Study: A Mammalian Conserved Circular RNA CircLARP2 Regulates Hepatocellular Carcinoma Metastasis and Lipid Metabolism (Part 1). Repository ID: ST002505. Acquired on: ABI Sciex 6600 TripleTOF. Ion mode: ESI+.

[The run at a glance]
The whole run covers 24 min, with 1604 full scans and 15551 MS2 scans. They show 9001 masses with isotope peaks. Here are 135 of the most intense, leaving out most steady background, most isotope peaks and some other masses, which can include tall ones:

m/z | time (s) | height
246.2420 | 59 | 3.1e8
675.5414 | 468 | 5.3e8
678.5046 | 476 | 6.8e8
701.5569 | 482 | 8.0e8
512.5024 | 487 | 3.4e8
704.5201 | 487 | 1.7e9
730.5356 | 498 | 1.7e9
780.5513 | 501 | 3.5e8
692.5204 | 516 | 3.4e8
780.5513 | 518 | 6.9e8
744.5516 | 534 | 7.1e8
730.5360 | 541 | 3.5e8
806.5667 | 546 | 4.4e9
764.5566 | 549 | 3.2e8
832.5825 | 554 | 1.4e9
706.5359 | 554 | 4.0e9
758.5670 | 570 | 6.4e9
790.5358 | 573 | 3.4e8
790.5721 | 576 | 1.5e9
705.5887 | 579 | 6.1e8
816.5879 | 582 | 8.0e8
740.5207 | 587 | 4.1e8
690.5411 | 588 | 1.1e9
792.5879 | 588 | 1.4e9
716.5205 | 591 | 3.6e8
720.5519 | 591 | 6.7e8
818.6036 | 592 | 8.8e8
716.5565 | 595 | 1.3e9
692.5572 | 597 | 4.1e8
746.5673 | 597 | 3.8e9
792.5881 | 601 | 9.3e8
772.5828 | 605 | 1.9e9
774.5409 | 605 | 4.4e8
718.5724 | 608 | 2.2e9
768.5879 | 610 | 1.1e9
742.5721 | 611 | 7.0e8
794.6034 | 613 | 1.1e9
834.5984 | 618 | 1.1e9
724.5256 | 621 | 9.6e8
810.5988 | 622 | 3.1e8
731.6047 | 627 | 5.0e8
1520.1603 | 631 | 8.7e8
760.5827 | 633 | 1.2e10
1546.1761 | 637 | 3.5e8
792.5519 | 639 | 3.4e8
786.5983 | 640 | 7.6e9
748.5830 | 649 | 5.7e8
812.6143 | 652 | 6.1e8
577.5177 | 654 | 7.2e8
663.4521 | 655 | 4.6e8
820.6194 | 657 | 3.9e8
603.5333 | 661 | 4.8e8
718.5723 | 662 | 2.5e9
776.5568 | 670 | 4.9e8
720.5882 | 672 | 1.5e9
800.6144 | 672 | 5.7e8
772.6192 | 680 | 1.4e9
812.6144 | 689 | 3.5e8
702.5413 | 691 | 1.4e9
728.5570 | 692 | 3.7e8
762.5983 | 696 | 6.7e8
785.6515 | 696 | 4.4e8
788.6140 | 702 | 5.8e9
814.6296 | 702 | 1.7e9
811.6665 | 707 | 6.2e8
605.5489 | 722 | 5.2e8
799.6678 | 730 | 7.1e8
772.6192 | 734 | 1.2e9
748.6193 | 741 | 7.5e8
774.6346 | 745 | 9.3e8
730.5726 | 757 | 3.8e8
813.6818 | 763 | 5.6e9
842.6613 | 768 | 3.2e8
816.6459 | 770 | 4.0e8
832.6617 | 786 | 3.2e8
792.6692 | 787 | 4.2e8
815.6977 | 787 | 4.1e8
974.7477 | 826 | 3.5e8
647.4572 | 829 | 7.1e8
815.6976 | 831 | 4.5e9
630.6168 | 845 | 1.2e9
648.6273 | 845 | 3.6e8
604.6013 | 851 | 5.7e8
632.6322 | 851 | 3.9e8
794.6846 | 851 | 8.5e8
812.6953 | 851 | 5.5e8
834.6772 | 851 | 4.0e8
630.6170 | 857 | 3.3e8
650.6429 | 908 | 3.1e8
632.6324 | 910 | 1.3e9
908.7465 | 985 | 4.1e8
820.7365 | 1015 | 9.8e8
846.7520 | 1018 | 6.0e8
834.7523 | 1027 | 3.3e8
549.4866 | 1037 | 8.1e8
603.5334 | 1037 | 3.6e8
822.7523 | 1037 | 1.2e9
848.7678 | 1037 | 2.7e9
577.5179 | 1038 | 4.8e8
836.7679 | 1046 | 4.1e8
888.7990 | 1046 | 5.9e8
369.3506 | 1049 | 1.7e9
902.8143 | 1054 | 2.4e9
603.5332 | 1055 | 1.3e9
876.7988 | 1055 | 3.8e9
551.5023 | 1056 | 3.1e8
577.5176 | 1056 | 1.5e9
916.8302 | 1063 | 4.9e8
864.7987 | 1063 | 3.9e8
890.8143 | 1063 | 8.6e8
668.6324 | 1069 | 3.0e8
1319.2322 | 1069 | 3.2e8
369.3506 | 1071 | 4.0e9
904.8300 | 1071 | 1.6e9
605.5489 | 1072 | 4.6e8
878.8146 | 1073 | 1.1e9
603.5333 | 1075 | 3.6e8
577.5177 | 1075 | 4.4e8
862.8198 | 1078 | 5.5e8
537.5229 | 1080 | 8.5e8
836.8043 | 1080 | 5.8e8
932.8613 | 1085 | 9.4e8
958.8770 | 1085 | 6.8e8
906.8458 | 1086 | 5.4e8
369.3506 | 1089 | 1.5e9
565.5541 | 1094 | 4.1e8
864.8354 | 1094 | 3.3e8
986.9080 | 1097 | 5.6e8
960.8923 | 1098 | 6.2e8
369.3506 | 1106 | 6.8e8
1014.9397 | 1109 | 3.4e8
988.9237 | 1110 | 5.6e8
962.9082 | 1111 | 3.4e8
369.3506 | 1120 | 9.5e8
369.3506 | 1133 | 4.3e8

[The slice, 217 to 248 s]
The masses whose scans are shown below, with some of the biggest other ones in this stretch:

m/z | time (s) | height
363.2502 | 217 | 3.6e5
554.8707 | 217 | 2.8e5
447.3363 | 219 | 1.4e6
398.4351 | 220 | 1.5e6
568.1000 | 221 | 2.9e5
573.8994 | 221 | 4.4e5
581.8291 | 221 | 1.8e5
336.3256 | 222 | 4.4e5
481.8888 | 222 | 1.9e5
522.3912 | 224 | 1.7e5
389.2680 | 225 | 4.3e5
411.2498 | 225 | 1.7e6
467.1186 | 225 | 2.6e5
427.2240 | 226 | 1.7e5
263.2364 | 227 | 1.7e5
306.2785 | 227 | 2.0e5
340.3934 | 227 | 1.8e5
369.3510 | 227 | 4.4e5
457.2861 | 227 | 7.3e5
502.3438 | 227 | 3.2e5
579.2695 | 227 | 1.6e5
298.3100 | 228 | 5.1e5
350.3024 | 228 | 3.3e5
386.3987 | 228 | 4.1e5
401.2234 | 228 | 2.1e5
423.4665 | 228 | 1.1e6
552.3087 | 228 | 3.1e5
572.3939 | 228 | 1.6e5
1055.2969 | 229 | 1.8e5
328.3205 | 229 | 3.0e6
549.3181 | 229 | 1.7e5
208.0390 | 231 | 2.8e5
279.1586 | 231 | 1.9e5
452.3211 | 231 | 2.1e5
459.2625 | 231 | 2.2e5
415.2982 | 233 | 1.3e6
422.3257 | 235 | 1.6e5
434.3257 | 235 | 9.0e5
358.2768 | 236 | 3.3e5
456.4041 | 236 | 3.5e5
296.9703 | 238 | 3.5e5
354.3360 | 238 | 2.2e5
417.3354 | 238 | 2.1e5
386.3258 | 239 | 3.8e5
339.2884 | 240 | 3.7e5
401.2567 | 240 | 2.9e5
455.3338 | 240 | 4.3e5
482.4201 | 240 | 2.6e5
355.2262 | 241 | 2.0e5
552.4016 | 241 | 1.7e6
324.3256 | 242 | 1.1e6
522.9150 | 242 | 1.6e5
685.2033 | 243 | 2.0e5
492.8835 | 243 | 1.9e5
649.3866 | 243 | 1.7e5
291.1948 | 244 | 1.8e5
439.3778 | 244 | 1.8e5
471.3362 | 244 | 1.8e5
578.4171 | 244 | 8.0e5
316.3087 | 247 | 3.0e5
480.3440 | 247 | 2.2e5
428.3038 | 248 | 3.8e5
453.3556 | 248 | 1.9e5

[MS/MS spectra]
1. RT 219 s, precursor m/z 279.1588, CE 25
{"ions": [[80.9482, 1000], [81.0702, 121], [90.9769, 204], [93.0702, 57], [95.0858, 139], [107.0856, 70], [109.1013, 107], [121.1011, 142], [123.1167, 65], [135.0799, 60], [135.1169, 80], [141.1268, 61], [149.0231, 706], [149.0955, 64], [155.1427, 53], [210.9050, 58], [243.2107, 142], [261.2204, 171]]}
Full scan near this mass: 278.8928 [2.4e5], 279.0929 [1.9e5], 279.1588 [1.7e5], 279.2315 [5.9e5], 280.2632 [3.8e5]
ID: Fragments: 149.0231 C8H5O3+, 121.1011 C9H13+, 95.0858 C7H11+, 81.0702 C6H9+. Tentative composition C16H23O4+. The spectrum may be mixed.

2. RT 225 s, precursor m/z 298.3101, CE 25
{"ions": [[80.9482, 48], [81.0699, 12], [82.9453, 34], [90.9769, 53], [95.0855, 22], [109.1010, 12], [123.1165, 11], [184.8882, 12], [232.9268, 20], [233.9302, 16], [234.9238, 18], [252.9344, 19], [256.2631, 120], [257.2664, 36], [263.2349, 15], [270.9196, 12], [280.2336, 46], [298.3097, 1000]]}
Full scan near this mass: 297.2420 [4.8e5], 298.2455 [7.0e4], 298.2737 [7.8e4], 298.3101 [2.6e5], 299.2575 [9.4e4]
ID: Tentative composition C19H40NO+. This scan alone may not settle the call.

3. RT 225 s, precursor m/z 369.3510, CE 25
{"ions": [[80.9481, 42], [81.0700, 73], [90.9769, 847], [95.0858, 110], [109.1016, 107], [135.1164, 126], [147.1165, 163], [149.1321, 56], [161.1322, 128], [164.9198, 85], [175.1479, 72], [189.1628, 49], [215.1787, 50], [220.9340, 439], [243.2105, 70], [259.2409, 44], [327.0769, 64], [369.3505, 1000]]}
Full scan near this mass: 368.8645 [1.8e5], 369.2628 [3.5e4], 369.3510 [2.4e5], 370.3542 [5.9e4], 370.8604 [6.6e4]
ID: Fragments: 161.1322 C12H17+, 147.1165 C11H15+, 135.1164 C10H15+, 95.0858 C7H11+. Tentative composition C27H45+.

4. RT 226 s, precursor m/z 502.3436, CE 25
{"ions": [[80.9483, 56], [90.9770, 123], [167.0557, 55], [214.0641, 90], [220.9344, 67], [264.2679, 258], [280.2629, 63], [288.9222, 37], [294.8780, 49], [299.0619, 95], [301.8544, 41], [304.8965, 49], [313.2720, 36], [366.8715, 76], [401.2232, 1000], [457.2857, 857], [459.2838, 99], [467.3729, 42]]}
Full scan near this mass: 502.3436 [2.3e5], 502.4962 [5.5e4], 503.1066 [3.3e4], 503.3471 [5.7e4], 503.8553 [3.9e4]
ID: Tentative formulas, best first: C30H49NO3P+, score 0.24.

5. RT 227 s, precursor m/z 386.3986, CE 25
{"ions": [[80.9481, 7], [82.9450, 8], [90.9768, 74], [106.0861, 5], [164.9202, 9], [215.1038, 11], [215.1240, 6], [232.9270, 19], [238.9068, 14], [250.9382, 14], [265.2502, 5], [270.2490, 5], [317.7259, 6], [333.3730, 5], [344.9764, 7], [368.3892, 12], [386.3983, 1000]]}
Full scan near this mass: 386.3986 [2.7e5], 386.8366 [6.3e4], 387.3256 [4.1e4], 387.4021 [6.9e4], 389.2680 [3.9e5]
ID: Losses from the precursor: H2O to 368.3892. By mass alone: 106.0861 C4H12NO2+.

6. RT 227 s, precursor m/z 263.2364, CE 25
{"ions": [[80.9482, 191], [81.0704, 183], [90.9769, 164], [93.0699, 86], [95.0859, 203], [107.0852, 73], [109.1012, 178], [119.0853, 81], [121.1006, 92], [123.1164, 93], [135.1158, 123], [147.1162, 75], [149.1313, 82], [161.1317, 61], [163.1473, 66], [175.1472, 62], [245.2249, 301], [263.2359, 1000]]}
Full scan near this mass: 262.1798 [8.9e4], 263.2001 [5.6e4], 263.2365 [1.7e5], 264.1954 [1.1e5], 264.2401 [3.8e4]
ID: Assigned ions: 109.1012 C8H13+, 95.0859 C7H11+, 81.0704 C6H9+. Composition C18H31O+; not identified further.

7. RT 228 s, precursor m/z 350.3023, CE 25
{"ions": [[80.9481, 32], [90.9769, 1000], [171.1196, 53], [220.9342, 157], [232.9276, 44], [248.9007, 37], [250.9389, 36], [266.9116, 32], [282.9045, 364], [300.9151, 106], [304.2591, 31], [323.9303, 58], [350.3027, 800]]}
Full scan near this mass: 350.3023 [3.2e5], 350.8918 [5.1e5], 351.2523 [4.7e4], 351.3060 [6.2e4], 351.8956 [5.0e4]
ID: Composition C20H41NNaO2+; not identified further. Another ion of the same compound would help confirm this. Some main peaks are unassigned, so the spectrum may be mixed.

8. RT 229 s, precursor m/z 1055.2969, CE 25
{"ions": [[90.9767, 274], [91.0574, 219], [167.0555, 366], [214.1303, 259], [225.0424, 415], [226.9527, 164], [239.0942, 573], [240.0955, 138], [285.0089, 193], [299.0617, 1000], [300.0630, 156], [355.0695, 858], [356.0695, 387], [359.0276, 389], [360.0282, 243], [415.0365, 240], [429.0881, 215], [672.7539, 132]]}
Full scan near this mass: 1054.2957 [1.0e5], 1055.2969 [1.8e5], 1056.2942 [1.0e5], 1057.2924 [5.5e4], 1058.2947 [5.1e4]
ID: Reads as siloxane background ion.

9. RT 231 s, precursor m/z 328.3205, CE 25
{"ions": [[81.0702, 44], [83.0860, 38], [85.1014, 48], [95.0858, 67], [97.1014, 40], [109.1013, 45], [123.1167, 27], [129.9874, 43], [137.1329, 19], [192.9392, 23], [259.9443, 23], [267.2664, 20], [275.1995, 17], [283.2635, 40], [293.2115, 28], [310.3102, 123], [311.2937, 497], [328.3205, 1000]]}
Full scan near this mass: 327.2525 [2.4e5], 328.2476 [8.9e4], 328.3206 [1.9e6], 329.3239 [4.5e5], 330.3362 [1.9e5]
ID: Fragments: 311.2937 C20H39O2+, 310.3102 C20H40NO+, 95.0858 C7H11+. [M+H]+ of C20H41NO2; probably NAE 18:0, CCCCCCCCCCCCCCCCCC(=O)NCCO or a near isomer.

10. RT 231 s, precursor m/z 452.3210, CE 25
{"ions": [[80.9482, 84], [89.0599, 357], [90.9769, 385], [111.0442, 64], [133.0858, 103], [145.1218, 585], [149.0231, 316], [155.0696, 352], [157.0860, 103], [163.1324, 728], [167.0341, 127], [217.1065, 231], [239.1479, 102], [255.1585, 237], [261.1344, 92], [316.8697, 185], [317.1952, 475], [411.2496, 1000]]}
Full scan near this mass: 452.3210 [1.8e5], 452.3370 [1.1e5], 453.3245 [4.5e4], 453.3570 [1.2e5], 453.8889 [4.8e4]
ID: Assigned ions: 217.1065 C10H17O5+, 163.1324 C8H19O3+, 155.0696 C8H11O3+, 149.0231 C8H5O3+, 145.1218 C8H17O2+, 89.0599 C4H9O2+. Composition C22H46NO8+; not identified further.

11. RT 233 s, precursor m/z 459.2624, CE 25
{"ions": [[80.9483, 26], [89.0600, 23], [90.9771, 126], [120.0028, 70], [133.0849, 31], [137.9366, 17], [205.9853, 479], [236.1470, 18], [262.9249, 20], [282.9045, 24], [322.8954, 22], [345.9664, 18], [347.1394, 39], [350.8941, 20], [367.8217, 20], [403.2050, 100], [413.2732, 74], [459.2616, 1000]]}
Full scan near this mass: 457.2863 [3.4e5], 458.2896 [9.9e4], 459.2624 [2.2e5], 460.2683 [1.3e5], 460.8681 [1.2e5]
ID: Unknown.

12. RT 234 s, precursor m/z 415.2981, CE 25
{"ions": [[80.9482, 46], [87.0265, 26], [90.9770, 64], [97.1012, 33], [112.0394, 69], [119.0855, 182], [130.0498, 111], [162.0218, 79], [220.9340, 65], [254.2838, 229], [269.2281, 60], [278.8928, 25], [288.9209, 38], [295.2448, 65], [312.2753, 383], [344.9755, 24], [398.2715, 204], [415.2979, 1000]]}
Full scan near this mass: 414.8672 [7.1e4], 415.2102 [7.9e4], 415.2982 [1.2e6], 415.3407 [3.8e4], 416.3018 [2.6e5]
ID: Fragment formulas: 398.2715 C22H40NO3S+, 254.2838 C17H36N+. C22H43N2O3S+; most likely C22H42N2O3S as [M+H]+. No structure assigned.
Chance of each structure for C22H42N2O3S [M+H]+:
- 0.21 CCCCCCCCCCCCCCCCC1NC(C(=O)NCC(=O)O)CS1 (in silico)
- 0.79 not listed

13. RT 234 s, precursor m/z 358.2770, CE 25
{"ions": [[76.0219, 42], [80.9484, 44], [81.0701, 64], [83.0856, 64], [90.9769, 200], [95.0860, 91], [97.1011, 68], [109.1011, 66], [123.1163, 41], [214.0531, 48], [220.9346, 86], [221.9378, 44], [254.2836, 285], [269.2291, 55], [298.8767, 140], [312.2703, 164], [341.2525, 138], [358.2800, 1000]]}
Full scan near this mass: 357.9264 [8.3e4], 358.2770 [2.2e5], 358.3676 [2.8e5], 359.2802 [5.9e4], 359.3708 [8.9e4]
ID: C20H40NO2S+; most likely C20H39NO2S as [M+H]+. No structure assigned. The spectrum may be mixed.

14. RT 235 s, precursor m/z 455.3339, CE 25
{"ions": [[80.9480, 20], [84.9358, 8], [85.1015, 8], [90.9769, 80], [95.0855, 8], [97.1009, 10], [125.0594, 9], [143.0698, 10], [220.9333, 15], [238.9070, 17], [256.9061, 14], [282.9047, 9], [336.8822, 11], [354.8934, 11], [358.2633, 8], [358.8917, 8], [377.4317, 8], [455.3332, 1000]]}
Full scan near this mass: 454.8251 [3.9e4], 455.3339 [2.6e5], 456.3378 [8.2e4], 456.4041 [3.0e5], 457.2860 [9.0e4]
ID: By mass alone: 125.0594 C7H9O2+, 97.1009 C7H13+, 95.0855 C7H11+, 85.1015 C6H13+.

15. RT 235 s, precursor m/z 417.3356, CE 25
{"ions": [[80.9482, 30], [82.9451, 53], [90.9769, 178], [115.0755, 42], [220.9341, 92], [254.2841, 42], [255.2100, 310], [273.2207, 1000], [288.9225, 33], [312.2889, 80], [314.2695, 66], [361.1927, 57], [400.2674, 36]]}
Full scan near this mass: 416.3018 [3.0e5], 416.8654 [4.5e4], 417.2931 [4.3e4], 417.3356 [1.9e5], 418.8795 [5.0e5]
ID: Assigned ions: 273.2207 C19H29O+, 255.2100 C19H27+, 115.0755 C6H11O2+. [M+H]+ of C27H44O3; a weak lead is Tigogenin, CC1CCC2(OC1)OC1CC3C4CCC5CC(O)CCC5(C)C4CCC3(C)C1C2C or something close to it. Class: Prenol lipids.
Chance of each structure for C27H44O3 [M+H]+:
- 0.38 Tigogenin, CC1CCC2(OC1)OC1CC3C4CCC5CC(O)CCC5(C)C4CCC3(C)C1C2C
- 0.14 CC1CCC2(OC1)OC1CC3C4CCC5CCC(O)CC5(C)C4CCC3(C)C1C2C
- 0.10 CC1=C(CCC(C)CO)OC2CC3C4CCC5CC(O)CCC5(C)C4CCC3(C)C12
- 0.04 CC1CCC2(OC1)OC1CC3C4CCC5CCCCC5(C)C4CC(O)C3(C)C1C2C
- 0.34 not listed

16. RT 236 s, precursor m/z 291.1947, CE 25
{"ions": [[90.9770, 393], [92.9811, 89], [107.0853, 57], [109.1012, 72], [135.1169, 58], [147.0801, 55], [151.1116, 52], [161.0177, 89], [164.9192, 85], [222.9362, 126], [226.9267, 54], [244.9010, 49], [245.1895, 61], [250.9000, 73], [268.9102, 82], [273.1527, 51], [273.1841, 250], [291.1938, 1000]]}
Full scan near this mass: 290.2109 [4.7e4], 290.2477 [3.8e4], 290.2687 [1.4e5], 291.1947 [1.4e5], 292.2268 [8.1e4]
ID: Losses from the precursor: H2O to 273.1841, CH2O2 to 245.1895. By mass alone: 151.1116 C10H15O+, 147.0801 C10H11O+, 135.1169 C10H15+, 109.1012 C8H13+, 107.0853 C8H11+.

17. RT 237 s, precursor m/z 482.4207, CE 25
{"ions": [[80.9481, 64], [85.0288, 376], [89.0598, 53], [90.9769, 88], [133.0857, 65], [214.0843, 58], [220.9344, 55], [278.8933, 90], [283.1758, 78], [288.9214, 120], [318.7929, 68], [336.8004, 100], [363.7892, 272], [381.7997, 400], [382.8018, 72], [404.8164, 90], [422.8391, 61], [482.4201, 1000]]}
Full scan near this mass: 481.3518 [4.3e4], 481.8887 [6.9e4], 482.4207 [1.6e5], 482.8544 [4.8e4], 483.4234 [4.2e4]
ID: Tentative composition C29H56NO4+.

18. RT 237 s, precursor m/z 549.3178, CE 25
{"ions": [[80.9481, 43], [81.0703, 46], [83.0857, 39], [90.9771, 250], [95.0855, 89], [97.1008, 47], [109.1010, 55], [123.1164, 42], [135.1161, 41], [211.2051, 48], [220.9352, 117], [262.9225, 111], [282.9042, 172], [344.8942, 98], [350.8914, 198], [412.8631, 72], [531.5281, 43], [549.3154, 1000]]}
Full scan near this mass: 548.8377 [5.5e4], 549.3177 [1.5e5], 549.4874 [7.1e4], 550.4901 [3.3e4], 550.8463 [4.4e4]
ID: By mass alone: 109.1010 C8H13+, 97.1008 C7H13+, 95.0855 C7H11+, 83.0857 C6H11+, 81.0703 C6H9+.

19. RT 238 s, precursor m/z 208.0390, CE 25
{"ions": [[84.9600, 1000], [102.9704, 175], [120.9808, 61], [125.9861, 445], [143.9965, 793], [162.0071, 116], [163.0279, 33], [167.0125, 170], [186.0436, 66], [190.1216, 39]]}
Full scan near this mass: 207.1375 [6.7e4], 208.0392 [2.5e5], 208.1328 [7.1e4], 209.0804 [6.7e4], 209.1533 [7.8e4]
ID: Probably not a sample metabolite as such: calcium adduct ion, CaC7H10N3O2+.

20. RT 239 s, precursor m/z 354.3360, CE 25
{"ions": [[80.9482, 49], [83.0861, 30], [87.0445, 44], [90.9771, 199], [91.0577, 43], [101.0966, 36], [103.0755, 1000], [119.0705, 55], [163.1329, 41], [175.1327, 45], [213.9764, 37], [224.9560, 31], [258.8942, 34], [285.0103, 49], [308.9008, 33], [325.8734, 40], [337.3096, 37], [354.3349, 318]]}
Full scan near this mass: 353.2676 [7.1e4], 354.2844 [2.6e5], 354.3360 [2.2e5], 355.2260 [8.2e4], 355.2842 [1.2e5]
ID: Tentative formulas, best first: C22H44NO2+, score 0.79. If right, neutral C22H43NO2, [M+H]+. Under C22H44NO2+: fragments: 103.0755 C5H11O2+, 87.0445 C4H7O2+. The spectrum may be mixed.

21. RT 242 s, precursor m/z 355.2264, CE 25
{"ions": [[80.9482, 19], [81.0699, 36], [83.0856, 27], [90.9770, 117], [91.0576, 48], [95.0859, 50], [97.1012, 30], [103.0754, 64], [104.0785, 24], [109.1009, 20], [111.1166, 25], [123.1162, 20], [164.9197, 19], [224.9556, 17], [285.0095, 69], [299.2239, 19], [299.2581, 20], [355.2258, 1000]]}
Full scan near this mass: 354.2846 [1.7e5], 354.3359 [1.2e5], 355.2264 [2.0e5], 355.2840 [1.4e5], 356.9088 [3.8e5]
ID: By mass alone: 103.0754 C5H11O2+, 97.1012 C7H13+, 95.0859 C7H11+, 83.0856 C6H11+, 81.0699 C6H9+. The spectrum may be mixed.

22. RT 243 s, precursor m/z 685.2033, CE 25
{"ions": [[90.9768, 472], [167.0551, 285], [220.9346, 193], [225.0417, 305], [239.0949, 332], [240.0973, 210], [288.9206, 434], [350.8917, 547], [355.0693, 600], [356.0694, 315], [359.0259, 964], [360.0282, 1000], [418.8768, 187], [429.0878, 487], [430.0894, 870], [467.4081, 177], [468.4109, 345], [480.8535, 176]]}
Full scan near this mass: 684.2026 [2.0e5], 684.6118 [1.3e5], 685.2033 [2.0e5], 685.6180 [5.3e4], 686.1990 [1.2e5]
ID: Reads as siloxane background ion.

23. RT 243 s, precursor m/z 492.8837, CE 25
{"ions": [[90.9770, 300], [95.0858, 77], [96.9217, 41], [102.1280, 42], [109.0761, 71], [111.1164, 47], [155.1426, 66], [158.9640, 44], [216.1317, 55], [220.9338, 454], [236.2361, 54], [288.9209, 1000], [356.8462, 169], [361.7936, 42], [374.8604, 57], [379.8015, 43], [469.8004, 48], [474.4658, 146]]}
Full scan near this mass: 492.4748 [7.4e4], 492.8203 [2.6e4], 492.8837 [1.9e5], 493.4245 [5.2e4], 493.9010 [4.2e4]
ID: Reads as inorganic or metal-containing ion.

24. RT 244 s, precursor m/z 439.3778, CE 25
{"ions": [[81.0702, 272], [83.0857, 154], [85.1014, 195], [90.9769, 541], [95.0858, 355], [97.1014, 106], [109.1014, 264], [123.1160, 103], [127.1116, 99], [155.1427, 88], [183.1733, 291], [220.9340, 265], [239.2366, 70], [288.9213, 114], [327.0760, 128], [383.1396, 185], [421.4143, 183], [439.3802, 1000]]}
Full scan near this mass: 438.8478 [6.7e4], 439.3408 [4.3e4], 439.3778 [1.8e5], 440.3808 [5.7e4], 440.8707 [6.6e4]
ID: By mass alone: 109.1014 C8H13+, 95.0858 C7H11+, 85.1014 C6H13+, 83.0857 C6H11+, 81.0702 C6H9+.

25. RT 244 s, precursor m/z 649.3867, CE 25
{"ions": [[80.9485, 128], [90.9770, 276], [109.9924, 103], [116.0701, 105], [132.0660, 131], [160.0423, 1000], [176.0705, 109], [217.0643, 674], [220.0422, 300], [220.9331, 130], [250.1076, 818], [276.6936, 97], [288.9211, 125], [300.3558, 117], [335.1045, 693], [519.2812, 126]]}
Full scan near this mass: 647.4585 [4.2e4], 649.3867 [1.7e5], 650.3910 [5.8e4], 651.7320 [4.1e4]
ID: Tentative formulas, best first: C35H57N2O7S+, score 0.12. By mass alone: 132.0660 C5H10NO3+.

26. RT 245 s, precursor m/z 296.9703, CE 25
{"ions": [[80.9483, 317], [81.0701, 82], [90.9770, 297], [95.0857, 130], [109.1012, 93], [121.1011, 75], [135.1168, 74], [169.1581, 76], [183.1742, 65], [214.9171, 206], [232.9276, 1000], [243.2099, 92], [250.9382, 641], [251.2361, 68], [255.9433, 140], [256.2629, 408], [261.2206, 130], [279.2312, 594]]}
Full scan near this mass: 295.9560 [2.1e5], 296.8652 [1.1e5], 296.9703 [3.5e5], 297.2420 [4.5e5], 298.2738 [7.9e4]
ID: By mass alone: 95.0857 C7H11+, 81.0701 C6H9+. The spectrum may be mixed.

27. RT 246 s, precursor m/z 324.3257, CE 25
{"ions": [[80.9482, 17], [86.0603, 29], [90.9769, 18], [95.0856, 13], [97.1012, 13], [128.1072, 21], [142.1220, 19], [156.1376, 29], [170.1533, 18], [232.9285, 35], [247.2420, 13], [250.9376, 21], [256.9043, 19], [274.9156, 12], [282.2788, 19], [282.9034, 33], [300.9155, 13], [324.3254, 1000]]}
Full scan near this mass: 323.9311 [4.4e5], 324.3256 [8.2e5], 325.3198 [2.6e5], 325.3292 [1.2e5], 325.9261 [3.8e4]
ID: C21H42NO+; most likely C21H41NO as [M+H]+. No structure assigned. Class: Fatty Acyls.
Chance of each structure for C21H41NO [M+H]+:
- 0.29 N-propyloctadec-9-enamide, CCCCCCCCC=CCCCCCCCC(=O)NCCC
- 0.71 not listed

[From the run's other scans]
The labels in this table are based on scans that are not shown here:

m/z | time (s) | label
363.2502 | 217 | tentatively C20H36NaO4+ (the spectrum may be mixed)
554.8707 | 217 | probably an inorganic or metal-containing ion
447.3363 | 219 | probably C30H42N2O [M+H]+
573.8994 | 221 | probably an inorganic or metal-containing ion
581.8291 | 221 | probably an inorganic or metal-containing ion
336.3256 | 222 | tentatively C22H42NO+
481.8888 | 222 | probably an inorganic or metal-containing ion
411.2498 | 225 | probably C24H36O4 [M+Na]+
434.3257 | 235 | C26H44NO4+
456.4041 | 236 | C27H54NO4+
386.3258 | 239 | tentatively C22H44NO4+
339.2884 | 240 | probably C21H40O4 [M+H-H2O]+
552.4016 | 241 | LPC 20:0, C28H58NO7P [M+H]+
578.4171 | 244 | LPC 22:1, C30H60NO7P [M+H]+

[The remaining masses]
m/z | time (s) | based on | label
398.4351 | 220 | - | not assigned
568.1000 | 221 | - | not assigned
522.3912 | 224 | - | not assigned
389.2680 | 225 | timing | probably [M+H]+ of the molecule that gives 411.2498 (C24H36O4)
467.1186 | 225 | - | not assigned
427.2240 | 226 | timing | probably [M+K]+ of the molecule that gives 411.2498 (C24H36O4)
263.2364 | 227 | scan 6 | C18H31O+
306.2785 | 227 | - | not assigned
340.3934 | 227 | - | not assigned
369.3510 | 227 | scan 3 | tentatively C27H45+
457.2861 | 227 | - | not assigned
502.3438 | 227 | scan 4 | not assigned
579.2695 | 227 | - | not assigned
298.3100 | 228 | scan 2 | tentatively C19H40NO+
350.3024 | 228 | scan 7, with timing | probably [M+Na]+ of the molecule that gives 328.3205 (likely NAE 18:0 or an isomer)
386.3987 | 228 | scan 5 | not assigned
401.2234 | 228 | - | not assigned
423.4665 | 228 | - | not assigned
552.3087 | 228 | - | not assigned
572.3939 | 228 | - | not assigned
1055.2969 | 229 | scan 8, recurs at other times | probably a siloxane background ion (perhaps background, or a peak's tail)
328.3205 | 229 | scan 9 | likely NAE 18:0 or an isomer, C20H41NO2 [M+H]+
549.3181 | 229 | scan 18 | not assigned
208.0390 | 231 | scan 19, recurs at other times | probably a calcium adduct ion (perhaps background, or a peak's tail)
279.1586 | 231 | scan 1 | tentatively C16H23O4+ (the spectrum may be mixed)
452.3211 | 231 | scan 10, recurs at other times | C22H46NO8+ (perhaps background, or a peak's tail)
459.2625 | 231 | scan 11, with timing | probably [M+2Na-H]+ of the molecule that gives 415.2982 (C22H42N2O3S)
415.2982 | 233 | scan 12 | probably C22H42N2O3S [M+H]+
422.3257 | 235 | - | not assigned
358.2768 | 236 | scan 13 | probably C20H39NO2S [M+H]+ (the spectrum may be mixed)
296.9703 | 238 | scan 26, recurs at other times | not assigned (perhaps background, or a peak's tail)
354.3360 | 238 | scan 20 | not assigned
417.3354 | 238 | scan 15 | tentatively Tigogenin or an isomer, C27H44O3 [M+H]+
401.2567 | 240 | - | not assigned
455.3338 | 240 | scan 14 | not assigned
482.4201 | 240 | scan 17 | tentatively C29H56NO4+
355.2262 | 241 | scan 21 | not assigned
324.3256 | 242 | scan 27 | probably C21H41NO [M+H]+
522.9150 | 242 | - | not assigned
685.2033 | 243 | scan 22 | probably a siloxane background ion
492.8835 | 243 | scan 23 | probably an inorganic or metal-containing ion
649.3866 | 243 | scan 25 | not assigned
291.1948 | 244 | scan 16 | not assigned
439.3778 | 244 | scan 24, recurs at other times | not assigned (perhaps background, or a peak's tail)
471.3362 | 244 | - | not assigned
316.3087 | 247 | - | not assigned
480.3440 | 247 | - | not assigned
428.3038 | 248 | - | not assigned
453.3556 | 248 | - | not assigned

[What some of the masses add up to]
- At 225 s, 3 masses probably come from one molecule, C24H36O4: 411.2498 [M+Na]+, 389.2680 [M+H]+ and 427.2240 [M+K]+.
- At 229 s, 2 masses probably come from one molecule, likely NAE 18:0 or an isomer (C20H41NO2): 328.3205 [M+H]+ and 350.3024 [M+Na]+.
- At 233 s, 2 masses probably come from one molecule, C22H42N2O3S: 415.2982 [M+H]+ and 459.2625 [M+2Na-H]+.